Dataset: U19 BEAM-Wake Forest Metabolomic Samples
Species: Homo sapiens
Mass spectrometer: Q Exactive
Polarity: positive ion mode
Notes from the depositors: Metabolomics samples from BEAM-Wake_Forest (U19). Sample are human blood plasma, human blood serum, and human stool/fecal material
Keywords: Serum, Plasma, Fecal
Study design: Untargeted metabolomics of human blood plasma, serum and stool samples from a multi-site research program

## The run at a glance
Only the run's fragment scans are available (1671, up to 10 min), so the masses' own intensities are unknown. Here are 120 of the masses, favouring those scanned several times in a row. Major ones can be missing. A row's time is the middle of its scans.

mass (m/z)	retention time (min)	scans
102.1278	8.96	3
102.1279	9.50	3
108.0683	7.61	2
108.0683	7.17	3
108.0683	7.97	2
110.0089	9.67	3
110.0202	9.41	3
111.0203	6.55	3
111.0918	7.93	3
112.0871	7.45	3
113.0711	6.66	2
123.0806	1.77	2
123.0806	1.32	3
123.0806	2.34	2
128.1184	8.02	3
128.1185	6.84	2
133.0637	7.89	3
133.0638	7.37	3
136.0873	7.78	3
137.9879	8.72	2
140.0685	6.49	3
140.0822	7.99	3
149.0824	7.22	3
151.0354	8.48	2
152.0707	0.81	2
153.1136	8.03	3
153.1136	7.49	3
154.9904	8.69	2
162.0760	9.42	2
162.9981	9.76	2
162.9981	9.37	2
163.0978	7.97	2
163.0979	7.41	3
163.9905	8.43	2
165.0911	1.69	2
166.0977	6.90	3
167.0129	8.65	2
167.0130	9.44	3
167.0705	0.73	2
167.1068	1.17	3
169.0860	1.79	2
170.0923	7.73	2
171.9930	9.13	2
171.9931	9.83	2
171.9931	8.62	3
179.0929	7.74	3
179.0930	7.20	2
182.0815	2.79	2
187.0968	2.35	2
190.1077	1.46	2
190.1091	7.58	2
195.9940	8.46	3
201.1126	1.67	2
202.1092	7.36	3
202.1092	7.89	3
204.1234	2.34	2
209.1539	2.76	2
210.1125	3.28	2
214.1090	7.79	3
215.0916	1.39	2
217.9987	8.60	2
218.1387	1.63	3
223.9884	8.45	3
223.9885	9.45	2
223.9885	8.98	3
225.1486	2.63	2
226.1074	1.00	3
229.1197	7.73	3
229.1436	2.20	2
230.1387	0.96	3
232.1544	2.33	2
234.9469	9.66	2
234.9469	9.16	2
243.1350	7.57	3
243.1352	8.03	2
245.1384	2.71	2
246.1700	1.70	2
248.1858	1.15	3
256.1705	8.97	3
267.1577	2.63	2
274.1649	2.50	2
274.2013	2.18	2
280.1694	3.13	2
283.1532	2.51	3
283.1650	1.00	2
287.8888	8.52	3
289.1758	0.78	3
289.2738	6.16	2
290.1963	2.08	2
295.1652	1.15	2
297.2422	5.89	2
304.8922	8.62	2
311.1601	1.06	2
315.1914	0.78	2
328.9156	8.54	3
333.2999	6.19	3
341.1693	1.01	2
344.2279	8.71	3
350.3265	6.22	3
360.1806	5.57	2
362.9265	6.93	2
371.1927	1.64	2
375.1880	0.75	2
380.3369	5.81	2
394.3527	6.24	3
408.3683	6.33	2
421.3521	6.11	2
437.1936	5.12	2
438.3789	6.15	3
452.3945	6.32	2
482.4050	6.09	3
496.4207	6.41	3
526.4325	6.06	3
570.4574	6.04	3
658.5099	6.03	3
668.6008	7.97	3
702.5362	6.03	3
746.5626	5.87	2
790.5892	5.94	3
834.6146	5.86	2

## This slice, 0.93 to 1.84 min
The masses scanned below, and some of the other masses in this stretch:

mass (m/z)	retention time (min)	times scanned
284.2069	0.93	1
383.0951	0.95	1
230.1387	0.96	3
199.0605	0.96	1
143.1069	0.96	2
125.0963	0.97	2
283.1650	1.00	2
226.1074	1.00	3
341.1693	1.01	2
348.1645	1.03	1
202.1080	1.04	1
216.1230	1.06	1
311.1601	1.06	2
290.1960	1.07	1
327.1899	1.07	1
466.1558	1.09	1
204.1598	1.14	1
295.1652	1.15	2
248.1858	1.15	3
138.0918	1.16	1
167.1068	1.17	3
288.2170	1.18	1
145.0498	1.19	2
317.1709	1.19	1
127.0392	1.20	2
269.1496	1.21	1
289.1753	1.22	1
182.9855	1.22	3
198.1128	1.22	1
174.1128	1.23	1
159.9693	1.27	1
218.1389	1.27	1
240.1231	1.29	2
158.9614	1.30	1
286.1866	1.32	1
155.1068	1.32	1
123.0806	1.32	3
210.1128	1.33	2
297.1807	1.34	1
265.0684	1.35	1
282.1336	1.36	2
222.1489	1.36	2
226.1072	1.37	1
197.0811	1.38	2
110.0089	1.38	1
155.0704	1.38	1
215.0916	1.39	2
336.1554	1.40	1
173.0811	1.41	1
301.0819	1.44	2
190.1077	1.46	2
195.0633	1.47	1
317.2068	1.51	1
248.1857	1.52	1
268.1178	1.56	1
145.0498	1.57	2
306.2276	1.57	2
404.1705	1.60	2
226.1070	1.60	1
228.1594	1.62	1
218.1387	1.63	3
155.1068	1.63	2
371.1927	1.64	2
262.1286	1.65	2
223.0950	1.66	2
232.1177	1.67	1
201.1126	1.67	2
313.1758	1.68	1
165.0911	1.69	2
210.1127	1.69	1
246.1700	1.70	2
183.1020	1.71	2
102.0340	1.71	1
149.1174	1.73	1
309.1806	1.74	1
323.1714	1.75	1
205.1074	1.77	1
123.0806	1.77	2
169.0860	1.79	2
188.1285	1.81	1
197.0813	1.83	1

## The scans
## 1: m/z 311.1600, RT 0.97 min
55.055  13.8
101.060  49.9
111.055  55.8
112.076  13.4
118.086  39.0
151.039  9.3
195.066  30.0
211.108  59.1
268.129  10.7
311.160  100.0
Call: C15H23N2O5+ fits the precursor's mass; [M+H]+ of C15H22N2O5. Structure not assigned.
Peaks: m/z 311.160 C15H23N2O5+ precursor; m/z 211.108 C10H15N2O3+; m/z 195.066 C10H11O4+; m/z 151.039 C8H7O3+; m/z 118.086 C5H12NO2+; m/z 112.076 C6H10NO+; m/z 111.055 C5H7N2O+; m/z 101.060 C5H9O2+; m/z 55.055 C4H7+

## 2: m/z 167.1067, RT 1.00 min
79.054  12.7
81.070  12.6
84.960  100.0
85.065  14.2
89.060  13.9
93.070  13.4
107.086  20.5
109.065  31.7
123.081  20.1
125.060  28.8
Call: Mass differences fit C3H6 to 125.060, C2H4O2 to 107.086, C6H6 to 89.060. By mass alone: 125.060 C7H9O2+, 123.081 C8H11O+, 109.065 C7H9O+, 107.086 C8H11+, 93.070 C7H9+, 89.060 C4H9O2+, 85.065 C5H9O+, 81.070 C6H9+, 79.054 C6H7+.

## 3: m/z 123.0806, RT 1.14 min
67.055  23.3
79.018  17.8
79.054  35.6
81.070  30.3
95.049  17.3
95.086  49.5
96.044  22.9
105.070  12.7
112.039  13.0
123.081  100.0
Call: Ion formula C8H11O+; adduct and structure open.
Peaks: m/z 123.081 C8H11O+ precursor; m/z 105.070 C8H9+ (H2O lost); m/z 95.086 C7H11+ (CO lost); m/z 95.049 C6H7O+ (C2H4 lost); m/z 81.070 C6H9+ (C2H2O lost); m/z 79.054 C6H7+ (C2H4O lost); m/z 79.018 C5H3O+ (C3H8 lost); m/z 67.055 C5H7+ (C3H4O lost)

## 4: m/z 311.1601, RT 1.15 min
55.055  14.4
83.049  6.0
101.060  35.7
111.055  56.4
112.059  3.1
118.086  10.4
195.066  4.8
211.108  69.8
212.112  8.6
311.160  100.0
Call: Tentative composition C15H23N2O5+. This ion alone may not settle the call.
Peaks: m/z 311.160 C15H23N2O5+ precursor; m/z 211.108 C10H15N2O3+; m/z 195.066 C10H11O4+; m/z 118.086 C5H12NO2+; m/z 111.055 C5H7N2O+; m/z 101.060 C5H9O2+; m/z 83.049 C5H7O+; m/z 55.055 C4H7+

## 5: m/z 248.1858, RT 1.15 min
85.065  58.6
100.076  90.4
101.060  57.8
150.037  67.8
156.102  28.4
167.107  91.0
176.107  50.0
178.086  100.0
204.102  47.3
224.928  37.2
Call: Tentative composition C12H26NO4+.
Peaks: m/z 167.107 C10H15O2+; m/z 101.060 C5H9O2+; m/z 85.065 C5H9O+

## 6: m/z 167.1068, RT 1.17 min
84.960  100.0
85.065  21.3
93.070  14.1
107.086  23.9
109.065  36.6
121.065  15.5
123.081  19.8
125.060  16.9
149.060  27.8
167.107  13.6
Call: Ion C10H15O2+, likely [M+H]+ of C10H14O2; structure open.
Peaks: m/z 167.107 C10H15O2+ precursor; m/z 125.060 C7H9O2+ (C3H6 lost); m/z 123.081 C8H11O+ (C2H4O lost); m/z 121.065 C8H9O+ (C2H6O lost); m/z 109.065 C7H9O+ (C3H6O lost); m/z 107.086 C8H11+ (C2H4O2 lost); m/z 93.070 C7H9+ (C3H6O2 lost); m/z 85.065 C5H9O+ (C5H6O lost)

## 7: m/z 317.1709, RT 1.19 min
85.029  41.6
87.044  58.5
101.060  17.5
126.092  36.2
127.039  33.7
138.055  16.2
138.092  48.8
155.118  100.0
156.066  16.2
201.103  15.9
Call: Ion C14H25N2O6+, likely [M+H]+ of C14H24N2O6; structure open.
Peaks: m/z 201.103 C12H13N2O+; m/z 156.066 C7H10NO3+; m/z 155.118 C8H15N2O+; m/z 138.092 C8H12NO+; m/z 138.055 C7H8NO2+; m/z 127.039 C6H7O3+; m/z 126.092 C7H12NO+; m/z 101.060 C5H9O2+; m/z 87.044 C4H7O2+; m/z 85.029 C4H5O2+

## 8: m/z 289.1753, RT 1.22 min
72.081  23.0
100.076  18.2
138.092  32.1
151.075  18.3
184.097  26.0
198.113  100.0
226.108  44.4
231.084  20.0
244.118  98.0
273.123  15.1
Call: Mass differences fit C2H7N to 244.118, C3H9NO2 to 198.113. By mass alone: 138.092 C8H12NO+, 100.076 C5H10NO+, 72.081 C4H10N+. Candidate ion formulas, none certain: C13H25N2O5+, score 0.20.

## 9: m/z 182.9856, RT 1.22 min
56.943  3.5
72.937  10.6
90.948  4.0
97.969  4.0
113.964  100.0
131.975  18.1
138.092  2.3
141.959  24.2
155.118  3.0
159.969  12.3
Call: Reads as inorganic or metal-containing ion.

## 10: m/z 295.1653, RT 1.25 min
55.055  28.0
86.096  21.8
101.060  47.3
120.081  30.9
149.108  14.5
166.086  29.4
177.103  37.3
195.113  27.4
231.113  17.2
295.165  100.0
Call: Ion C15H23N2O4+, likely [M+H]+ of C15H22N2O4; structure open. Likely class: Carboxylic acids and derivatives. This scan alone may not settle the call.
Peaks: m/z 295.165 C15H23N2O4+ precursor; m/z 231.113 C13H15N2O2+; m/z 195.113 C10H15N2O2+; m/z 177.103 C10H13N2O+; m/z 166.086 C9H12NO2+; m/z 149.108 C9H13N2+; m/z 120.081 C8H10N+; m/z 101.060 C5H9O2+; m/z 86.096 C5H12N+; m/z 55.055 C4H7+
Chance of each structure for C15H22N2O4 [M+H]+: H-Leu-Tyr-OH, CC(C)CC(N)C(=O)NC(Cc1ccc(O)cc1)C(=O)O (0.15); Ile-Tyr, CCC(C)C(N)C(=O)NC(Cc1ccc(O)cc1)C(=O)O (0.09); none of these (0.76)

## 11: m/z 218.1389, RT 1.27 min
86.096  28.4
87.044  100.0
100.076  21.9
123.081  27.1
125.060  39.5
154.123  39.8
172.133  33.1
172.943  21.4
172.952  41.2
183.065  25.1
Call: Ion formula C10H20NO4+; adduct and structure open.
Peaks: m/z 172.133 C9H18NO2+ (CH2O2 lost); m/z 154.123 C9H16NO+ (CH2O2 + H2O lost); m/z 125.060 C7H9O2+; m/z 123.081 C8H11O+; m/z 100.076 C5H10NO+; m/z 87.044 C4H7O2+; m/z 86.096 C5H12N+

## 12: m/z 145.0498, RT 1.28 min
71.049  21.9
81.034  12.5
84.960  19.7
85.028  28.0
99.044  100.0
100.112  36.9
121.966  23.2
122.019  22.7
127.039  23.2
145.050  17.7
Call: Ion formula C6H9O4+; adduct and structure open.
Peaks: m/z 145.050 C6H9O4+ precursor; m/z 127.039 C6H7O3+ (H2O lost); m/z 99.044 C5H7O2+ (CH2O2 lost); m/z 85.028 C4H5O2+ (C2H4O2 lost); m/z 81.034 C5H5O+ (CH2O2 + H2O lost); m/z 71.049 C4H7O+ (C2H2O3 lost)

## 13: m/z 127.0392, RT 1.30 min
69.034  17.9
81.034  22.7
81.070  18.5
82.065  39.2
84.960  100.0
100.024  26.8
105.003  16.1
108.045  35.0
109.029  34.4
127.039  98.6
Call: Tentative composition C6H7O3+. This scan alone may not settle the call. Some main peaks are unassigned, so the spectrum may be mixed.

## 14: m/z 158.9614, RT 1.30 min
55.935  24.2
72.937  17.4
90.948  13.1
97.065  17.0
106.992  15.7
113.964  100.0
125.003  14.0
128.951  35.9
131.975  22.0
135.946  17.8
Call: Reads as salt cluster ion.

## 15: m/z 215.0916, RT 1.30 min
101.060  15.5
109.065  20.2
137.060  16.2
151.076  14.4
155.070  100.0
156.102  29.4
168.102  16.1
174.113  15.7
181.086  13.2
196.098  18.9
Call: Ion C10H15O5+, likely [M+H]+ of C10H14O5; structure open.
Peaks: m/z 155.070 C8H11O3+ (C2H4O2 lost); m/z 151.076 C9H11O2+ (CH2O2 + H2O lost); m/z 137.060 C8H9O2+ (C2H6O3 lost); m/z 109.065 C7H9O+; m/z 101.060 C5H9O2+

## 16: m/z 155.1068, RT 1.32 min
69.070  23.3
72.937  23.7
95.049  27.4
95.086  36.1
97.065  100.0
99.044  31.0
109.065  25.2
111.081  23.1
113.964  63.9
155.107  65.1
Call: Ion C9H15O2+, likely [M+H]+ of C9H14O2; structure open.
Peaks: m/z 155.107 C9H15O2+ precursor; m/z 111.081 C7H11O+ (C2H4O lost); m/z 109.065 C7H9O+ (C2H6O lost); m/z 99.044 C5H7O2+ (C4H8 lost); m/z 97.065 C6H9O+ (C3H6O lost); m/z 95.086 C7H11+ (C2H4O2 lost); m/z 95.049 C6H7O+ (C3H8O lost); m/z 69.070 C5H9+ (C4H6O2 lost)

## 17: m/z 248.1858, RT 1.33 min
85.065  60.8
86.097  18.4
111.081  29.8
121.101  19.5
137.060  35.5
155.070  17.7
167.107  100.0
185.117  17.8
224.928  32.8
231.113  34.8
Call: Ion C12H26NO4+, likely [M+NH4]+ of C12H22O4; structure open.
Peaks: m/z 185.117 C10H17O3+; m/z 167.107 C10H15O2+; m/z 121.101 C9H13+; m/z 111.081 C7H11O+; m/z 85.065 C5H9O+

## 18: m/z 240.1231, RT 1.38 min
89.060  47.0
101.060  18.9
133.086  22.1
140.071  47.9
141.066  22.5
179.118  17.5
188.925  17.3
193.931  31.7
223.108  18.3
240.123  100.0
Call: Ion formula C12H18NO4+; adduct and structure open.
Peaks: m/z 240.123 C12H18NO4+ precursor; m/z 140.071 C7H10NO2+; m/z 133.086 C6H13O3+; m/z 101.060 C5H9O2+; m/z 89.060 C4H9O2+

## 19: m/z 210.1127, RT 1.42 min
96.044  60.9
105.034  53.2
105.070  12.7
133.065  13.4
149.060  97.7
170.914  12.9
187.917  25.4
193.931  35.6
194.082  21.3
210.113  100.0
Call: Ion formula C11H16NO3+; adduct and structure open.
Peaks: m/z 210.113 C11H16NO3+ precursor; m/z 194.082 C10H12NO3+ (CH4 lost); m/z 149.060 C9H9O2+ (C2H7NO lost); m/z 133.065 C9H9O+ (C2H7NO2 lost); m/z 105.070 C8H9+; m/z 105.034 C7H5O+; m/z 96.044 C5H6NO+
Chance of each structure for C11H15NO3 [M+H]+: N,N-bis(2-hydroxyethyl)benzamide, O=C(c1ccccc1)N(CCO)CCO (0.21); none of these (0.79)

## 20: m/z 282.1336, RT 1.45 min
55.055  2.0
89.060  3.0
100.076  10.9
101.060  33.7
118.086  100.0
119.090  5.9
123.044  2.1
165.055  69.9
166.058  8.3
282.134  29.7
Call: Tentative composition C14H20NO5+.
Peaks: m/z 282.134 C14H20NO5+ precursor; m/z 165.055 C9H9O3+; m/z 118.086 C5H12NO2+; m/z 101.060 C5H9O2+; m/z 100.076 C5H10NO+

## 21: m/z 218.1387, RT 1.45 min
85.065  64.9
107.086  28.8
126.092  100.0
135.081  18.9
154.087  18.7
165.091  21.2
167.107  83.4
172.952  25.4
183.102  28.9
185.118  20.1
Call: Ion formula C10H20NO4+; adduct and structure open.
Peaks: m/z 183.102 C10H15O3+ (H2O + NH3 lost); m/z 165.091 C10H13O2+ (2 H2O + NH3 lost); m/z 154.087 C8H12NO2+; m/z 135.081 C9H11O+; m/z 126.092 C7H12NO+ (C3H8O3 lost); m/z 107.086 C8H11+; m/z 85.065 C5H9O+

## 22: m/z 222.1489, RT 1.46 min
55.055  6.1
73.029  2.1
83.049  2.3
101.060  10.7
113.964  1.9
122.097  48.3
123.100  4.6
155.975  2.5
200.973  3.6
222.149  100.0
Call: Ion formula C13H20NO2+; adduct and structure open.
Peaks: m/z 222.149 C13H20NO2+ precursor; m/z 122.097 C8H12N+; m/z 101.060 C5H9O2+; m/z 83.049 C5H7O+; m/z 73.029 C3H5O2+; m/z 55.055 C4H7+
Chance of each structure for C13H20NO2 [M]+: Cc1cc(C)[n+](CCCCC(=O)O)c(C)c1 (in silico) (0.14); none of these (0.86)

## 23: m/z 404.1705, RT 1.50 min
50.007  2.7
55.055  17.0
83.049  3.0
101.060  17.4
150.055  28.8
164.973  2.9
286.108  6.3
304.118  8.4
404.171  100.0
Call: Tentative composition C21H26NO7+.
Peaks: m/z 404.171 C21H26NO7+ precursor; m/z 304.118 C16H18NO5+; m/z 286.108 C16H16NO4+; m/z 150.055 C8H8NO2+; m/z 101.060 C5H9O2+; m/z 83.049 C5H7O+; m/z 55.055 C4H7+

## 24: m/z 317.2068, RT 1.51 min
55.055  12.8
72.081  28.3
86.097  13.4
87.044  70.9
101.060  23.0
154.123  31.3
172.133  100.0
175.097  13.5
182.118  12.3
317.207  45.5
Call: Ion C15H29N2O5+, likely [M+H]+ of C15H28N2O5; structure open. This scan alone may not settle the call.
Peaks: m/z 317.207 C15H29N2O5+ precursor; m/z 182.118 C10H16NO2+; m/z 175.097 C8H15O4+; m/z 172.133 C9H18NO2+; m/z 154.123 C9H16NO+; m/z 101.060 C5H9O2+; m/z 87.044 C4H7O2+; m/z 86.097 C5H12N+; m/z 72.081 C4H10N+; m/z 55.055 C4H7+

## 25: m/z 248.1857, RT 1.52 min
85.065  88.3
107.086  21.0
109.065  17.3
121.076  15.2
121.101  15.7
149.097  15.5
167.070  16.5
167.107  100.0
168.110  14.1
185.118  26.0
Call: Ion C12H26NO4+, likely [M+NH4]+ of C12H22O4; structure open.
Peaks: m/z 185.118 C10H17O3+; m/z 167.107 C10H15O2+; m/z 149.097 C10H13O+; m/z 121.101 C9H13+; m/z 109.065 C7H9O+; m/z 107.086 C8H11+; m/z 85.065 C5H9O+

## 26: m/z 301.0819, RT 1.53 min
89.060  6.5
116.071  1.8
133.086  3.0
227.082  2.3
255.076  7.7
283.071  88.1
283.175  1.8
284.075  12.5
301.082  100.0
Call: Ion C15H13N2O5+, likely [M+H]+ of C15H12N2O5; structure open.
Peaks: m/z 301.082 C15H13N2O5+ precursor; m/z 283.071 C15H11N2O4+ (H2O lost); m/z 255.076 C14H11N2O3+ (CH2O2 lost)
Chance of each structure for C15H12N2O5 [M+H]+: CN(C)c1ccc2nc3c(C(=O)O)cc(=O)c(O)c-3oc2c1 (0.43); none of these (0.57)

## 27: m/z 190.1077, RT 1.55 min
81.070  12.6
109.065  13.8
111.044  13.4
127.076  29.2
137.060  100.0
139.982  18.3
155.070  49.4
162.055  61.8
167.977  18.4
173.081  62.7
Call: Ion C8H16NO4+, likely [M+NH4]+ of C8H12O4; structure open.
Peaks: m/z 173.081 C8H13O4+ (NH3 lost); m/z 155.070 C8H11O3+ (H2O + NH3 lost); m/z 137.060 C8H9O2+ (2 H2O + NH3 lost); m/z 127.076 C7H11O2+ (CH5NO2 lost); m/z 111.044 C6H7O2+; m/z 109.065 C7H9O+; m/z 81.070 C6H9+

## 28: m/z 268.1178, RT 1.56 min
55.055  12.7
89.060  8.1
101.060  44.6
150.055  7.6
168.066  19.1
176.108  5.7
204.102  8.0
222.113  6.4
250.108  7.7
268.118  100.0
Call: Ion C13H18NO5+, likely [M+H]+ of C13H17NO5; structure open.
Peaks: m/z 268.118 C13H18NO5+ precursor; m/z 250.108 C13H16NO4+ (H2O lost); m/z 222.113 C12H16NO3+ (CH2O2 lost); m/z 204.102 C12H14NO2+ (CH2O2 + H2O lost); m/z 176.108 C11H14NO+ (C2H4O4 lost); m/z 168.066 C8H10NO3+; m/z 150.055 C8H8NO2+; m/z 101.060 C5H9O2+; m/z 89.060 C4H9O2+; m/z 55.055 C4H7+

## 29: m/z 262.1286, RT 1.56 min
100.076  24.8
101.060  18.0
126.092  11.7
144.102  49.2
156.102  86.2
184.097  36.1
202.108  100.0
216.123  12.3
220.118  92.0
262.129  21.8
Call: Ion C11H20NO6+, likely [M+H]+ of C11H19NO6; structure open. Likely class: Carboxylic acids and derivatives.
Peaks: m/z 262.129 C11H20NO6+ precursor; m/z 220.118 C9H18NO5+ (C2H2O lost); m/z 216.123 C10H18NO4+ (CH2O2 lost); m/z 202.108 C9H16NO4+ (C2H4O2 lost); m/z 184.097 C9H14NO3+ (C2H6O3 lost); m/z 156.102 C8H14NO2+; m/z 144.102 C7H14NO2+; m/z 126.092 C7H12NO+; m/z 101.060 C5H9O2+; m/z 100.076 C5H10NO+

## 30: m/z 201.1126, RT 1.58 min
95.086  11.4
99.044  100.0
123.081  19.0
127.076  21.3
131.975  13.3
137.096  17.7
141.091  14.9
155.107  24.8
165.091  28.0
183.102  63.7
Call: Ion formula C10H17O4+; adduct and structure open.
Peaks: m/z 183.102 C10H15O3+ (H2O lost); m/z 165.091 C10H13O2+ (2 H2O lost); m/z 155.107 C9H15O2+ (CH2O2 lost); m/z 141.091 C8H13O2+ (C2H4O2 lost); m/z 137.096 C9H13O+ (CH2O2 + H2O lost); m/z 127.076 C7H11O2+ (C3H6O2 lost); m/z 123.081 C8H11O+ (C2H6O3 lost); m/z 99.044 C5H7O2+; m/z 95.086 C7H11+

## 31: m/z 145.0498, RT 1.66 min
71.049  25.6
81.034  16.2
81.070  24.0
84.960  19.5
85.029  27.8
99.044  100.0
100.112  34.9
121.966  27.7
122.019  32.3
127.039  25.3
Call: Ion formula C6H9O4+; adduct and structure open.
Peaks: m/z 127.039 C6H7O3+ (H2O lost); m/z 99.044 C5H7O2+ (CH2O2 lost); m/z 85.029 C4H5O2+ (C2H4O2 lost); m/z 81.034 C5H5O+ (CH2O2 + H2O lost); m/z 71.049 C4H7O+ (C2H2O3 lost)

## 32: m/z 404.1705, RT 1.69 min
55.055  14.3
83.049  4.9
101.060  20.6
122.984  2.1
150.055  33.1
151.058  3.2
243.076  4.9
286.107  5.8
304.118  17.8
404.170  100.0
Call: Tentative composition C21H26NO7+.
Peaks: m/z 404.170 C21H26NO7+ precursor; m/z 304.118 C16H18NO5+; m/z 286.107 C16H16NO4+; m/z 150.055 C8H8NO2+; m/z 101.060 C5H9O2+; m/z 83.049 C5H7O+; m/z 55.055 C4H7+

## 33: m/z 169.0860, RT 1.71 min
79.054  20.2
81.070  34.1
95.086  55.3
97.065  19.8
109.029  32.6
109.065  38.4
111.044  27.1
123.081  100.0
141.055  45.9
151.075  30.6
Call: Ion formula C9H13O3+; adduct and structure open.
Peaks: m/z 151.075 C9H11O2+ (H2O lost); m/z 141.055 C7H9O3+ (C2H4 lost); m/z 123.081 C8H11O+ (CH2O2 lost); m/z 111.044 C6H7O2+ (C3H6O lost); m/z 109.065 C7H9O+ (C2H4O2 lost); m/z 109.029 C6H5O2+ (C3H8O lost); m/z 97.065 C6H9O+ (C3H4O2 lost); m/z 95.086 C7H11+ (C2H2O3 lost); m/z 81.070 C6H9+ (C3H4O3 lost); m/z 79.054 C6H7+ (C3H6O3 lost)

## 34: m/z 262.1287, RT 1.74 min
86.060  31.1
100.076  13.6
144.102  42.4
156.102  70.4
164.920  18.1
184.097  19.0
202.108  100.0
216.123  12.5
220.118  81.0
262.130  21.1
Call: Ion C11H20NO6+, likely [M+H]+ of C11H19NO6; structure open. Likely class: Carboxylic acids and derivatives.
Peaks: m/z 262.130 C11H20NO6+ precursor; m/z 220.118 C9H18NO5+ (C2H2O lost); m/z 216.123 C10H18NO4+ (CH2O2 lost); m/z 202.108 C9H16NO4+ (C2H4O2 lost); m/z 184.097 C9H14NO3+ (C2H6O3 lost); m/z 156.102 C8H14NO2+; m/z 144.102 C7H14NO2+; m/z 100.076 C5H10NO+; m/z 86.060 C4H8NO+

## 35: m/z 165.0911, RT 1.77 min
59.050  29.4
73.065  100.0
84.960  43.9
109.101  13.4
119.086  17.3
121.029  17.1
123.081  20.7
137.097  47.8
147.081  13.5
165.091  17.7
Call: Ion formula C10H13O2+; adduct and structure open. May be an in-source fragment.
Peaks: m/z 165.091 C10H13O2+ precursor; m/z 147.081 C10H11O+ (H2O lost); m/z 137.097 C9H13O+ (CO lost); m/z 123.081 C8H11O+ (C2H2O lost); m/z 121.029 C7H5O2+ (C3H8 lost); m/z 119.086 C9H11+ (CH2O2 lost); m/z 109.101 C8H13+ (C2O2 lost); m/z 73.065 C4H9O+ (C6H4O lost); m/z 59.050 C3H7O+

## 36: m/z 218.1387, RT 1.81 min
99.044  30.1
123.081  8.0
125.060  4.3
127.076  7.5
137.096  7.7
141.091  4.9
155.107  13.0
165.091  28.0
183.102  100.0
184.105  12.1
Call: Ion C10H20NO4+, likely [M+NH4]+ of C10H16O4; structure open.
Peaks: m/z 183.102 C10H15O3+ (H2O + NH3 lost); m/z 165.091 C10H13O2+ (2 H2O + NH3 lost); m/z 155.107 C9H15O2+ (CH5NO2 lost); m/z 141.091 C8H13O2+ (C2H7NO2 lost); m/z 137.096 C9H13O+; m/z 127.076 C7H11O2+ (C3H9NO2 lost); m/z 125.060 C7H9O2+; m/z 123.081 C8H11O+; m/z 99.044 C5H7O2+
Chance of each structure for C10H16O4 [M+NH4]+: 6,9-dioxo-decanoic acid, CC(=O)CCC(=O)CCCCC(=O)O (0.18); none of these (0.82)

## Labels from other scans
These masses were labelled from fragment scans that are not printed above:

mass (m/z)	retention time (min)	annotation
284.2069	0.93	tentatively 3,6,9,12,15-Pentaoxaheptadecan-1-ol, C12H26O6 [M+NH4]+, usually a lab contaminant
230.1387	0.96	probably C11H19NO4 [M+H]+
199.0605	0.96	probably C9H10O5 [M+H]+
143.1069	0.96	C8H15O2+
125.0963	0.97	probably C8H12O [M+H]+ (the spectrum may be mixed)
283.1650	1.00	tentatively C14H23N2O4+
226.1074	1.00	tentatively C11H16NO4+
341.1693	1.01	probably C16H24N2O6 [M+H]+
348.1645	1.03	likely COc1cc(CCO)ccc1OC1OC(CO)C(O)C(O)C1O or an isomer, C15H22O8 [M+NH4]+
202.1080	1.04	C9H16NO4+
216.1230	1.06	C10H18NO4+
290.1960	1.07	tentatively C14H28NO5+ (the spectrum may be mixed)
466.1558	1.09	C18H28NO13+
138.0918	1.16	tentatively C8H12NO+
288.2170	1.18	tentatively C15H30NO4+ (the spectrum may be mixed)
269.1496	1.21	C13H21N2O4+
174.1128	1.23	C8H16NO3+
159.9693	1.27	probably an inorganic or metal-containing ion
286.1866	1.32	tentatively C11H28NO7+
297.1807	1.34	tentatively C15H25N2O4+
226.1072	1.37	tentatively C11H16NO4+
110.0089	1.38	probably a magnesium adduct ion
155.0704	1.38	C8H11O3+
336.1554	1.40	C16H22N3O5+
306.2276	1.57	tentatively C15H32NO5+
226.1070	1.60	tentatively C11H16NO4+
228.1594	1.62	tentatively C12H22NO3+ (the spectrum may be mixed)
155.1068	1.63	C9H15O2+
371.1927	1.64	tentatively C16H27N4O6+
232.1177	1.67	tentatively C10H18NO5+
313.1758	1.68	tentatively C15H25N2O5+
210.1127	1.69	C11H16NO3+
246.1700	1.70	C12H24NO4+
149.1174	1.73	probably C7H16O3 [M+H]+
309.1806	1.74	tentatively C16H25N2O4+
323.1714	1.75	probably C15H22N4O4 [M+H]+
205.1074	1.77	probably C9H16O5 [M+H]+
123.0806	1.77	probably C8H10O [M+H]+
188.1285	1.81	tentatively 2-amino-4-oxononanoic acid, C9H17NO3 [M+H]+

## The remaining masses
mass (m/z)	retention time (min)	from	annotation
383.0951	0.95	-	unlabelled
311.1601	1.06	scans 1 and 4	probably C15H22N2O5 [M+H]+
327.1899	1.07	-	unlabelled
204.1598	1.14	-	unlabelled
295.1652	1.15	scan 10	probably C15H22N2O4 [M+H]+
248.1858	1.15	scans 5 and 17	probably C12H22O4 [M+NH4]+
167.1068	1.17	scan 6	probably C10H14O2 [M+H]+
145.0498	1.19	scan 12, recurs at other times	C6H9O4+ (perhaps background, or a peak's tail)
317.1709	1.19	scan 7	probably C14H24N2O6 [M+H]+
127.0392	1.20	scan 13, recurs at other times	tentatively C6H7O3+ (the spectrum may be mixed) (perhaps background, or a peak's tail)
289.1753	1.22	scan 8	unlabelled
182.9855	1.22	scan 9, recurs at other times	probably an inorganic or metal-containing ion (perhaps background, or a peak's tail)
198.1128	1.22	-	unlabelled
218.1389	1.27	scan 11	C10H20NO4+
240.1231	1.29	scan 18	C12H18NO4+
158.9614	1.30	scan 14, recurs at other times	probably a salt cluster ion (perhaps background, or a peak's tail)
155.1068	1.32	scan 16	probably C9H14O2 [M+H]+
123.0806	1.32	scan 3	C8H11O+
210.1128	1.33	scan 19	C11H16NO3+
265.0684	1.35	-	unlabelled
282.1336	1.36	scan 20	tentatively C14H20NO5+
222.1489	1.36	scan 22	C13H20NO2+
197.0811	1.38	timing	probably [M+H-H2O]+ of the molecule that gives 215.0916 (C10H14O5)
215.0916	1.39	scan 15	probably C10H14O5 [M+H]+
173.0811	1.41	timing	probably [M+H]+ of the molecule that gives 190.1077 (C8H12O4)
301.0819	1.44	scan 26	probably C15H12N2O5 [M+H]+
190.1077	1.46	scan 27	probably C8H12O4 [M+NH4]+
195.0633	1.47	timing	probably [M+Na]+ of the molecule that gives 190.1077 (C8H12O4)
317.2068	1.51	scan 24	probably C15H28N2O5 [M+H]+
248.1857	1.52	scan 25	probably C12H22O4 [M+NH4]+
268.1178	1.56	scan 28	probably C13H17NO5 [M+H]+
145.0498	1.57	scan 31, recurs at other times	C6H9O4+ (perhaps background, or a peak's tail)
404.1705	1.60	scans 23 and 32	tentatively C21H26NO7+
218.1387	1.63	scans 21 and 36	probably C10H16O4 [M+NH4]+
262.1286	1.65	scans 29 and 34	probably C11H19NO6 [M+H]+
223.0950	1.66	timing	probably [M+Na]+ of the molecule that gives 218.1387 (C10H16O4)
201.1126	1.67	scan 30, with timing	probably [M+H]+ of the molecule that gives 218.1387 (C10H16O4)
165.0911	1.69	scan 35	C10H13O2+
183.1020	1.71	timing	probably [M+H-H2O]+ of the molecule that gives 218.1387 (C10H16O4)
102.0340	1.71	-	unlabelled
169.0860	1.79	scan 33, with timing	probably [M+H-2H2O]+ of the molecule that gives 205.1074 (C9H16O5)
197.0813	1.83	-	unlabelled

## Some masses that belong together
- At 1.39 min, 2 masses probably come from one molecule, C10H14O5: 215.0916 [M+H]+ and 197.0811 [M+H-H2O]+.
- At 1.46 min, 3 masses probably come from one molecule, C8H12O4: 190.1077 [M+NH4]+, 173.0811 [M+H]+ and 195.0633 [M+Na]+.
- At 1.63 min, 4 masses probably come from one molecule, C10H16O4: 218.1387 [M+NH4]+, 201.1126 [M+H]+, 223.0950 [M+Na]+ and 183.1020 [M+H-H2O]+.
- At 1.77 min, 2 masses probably come from one molecule, C9H16O5: 205.1074 [M+H]+ and 169.0860 [M+H-2H2O]+.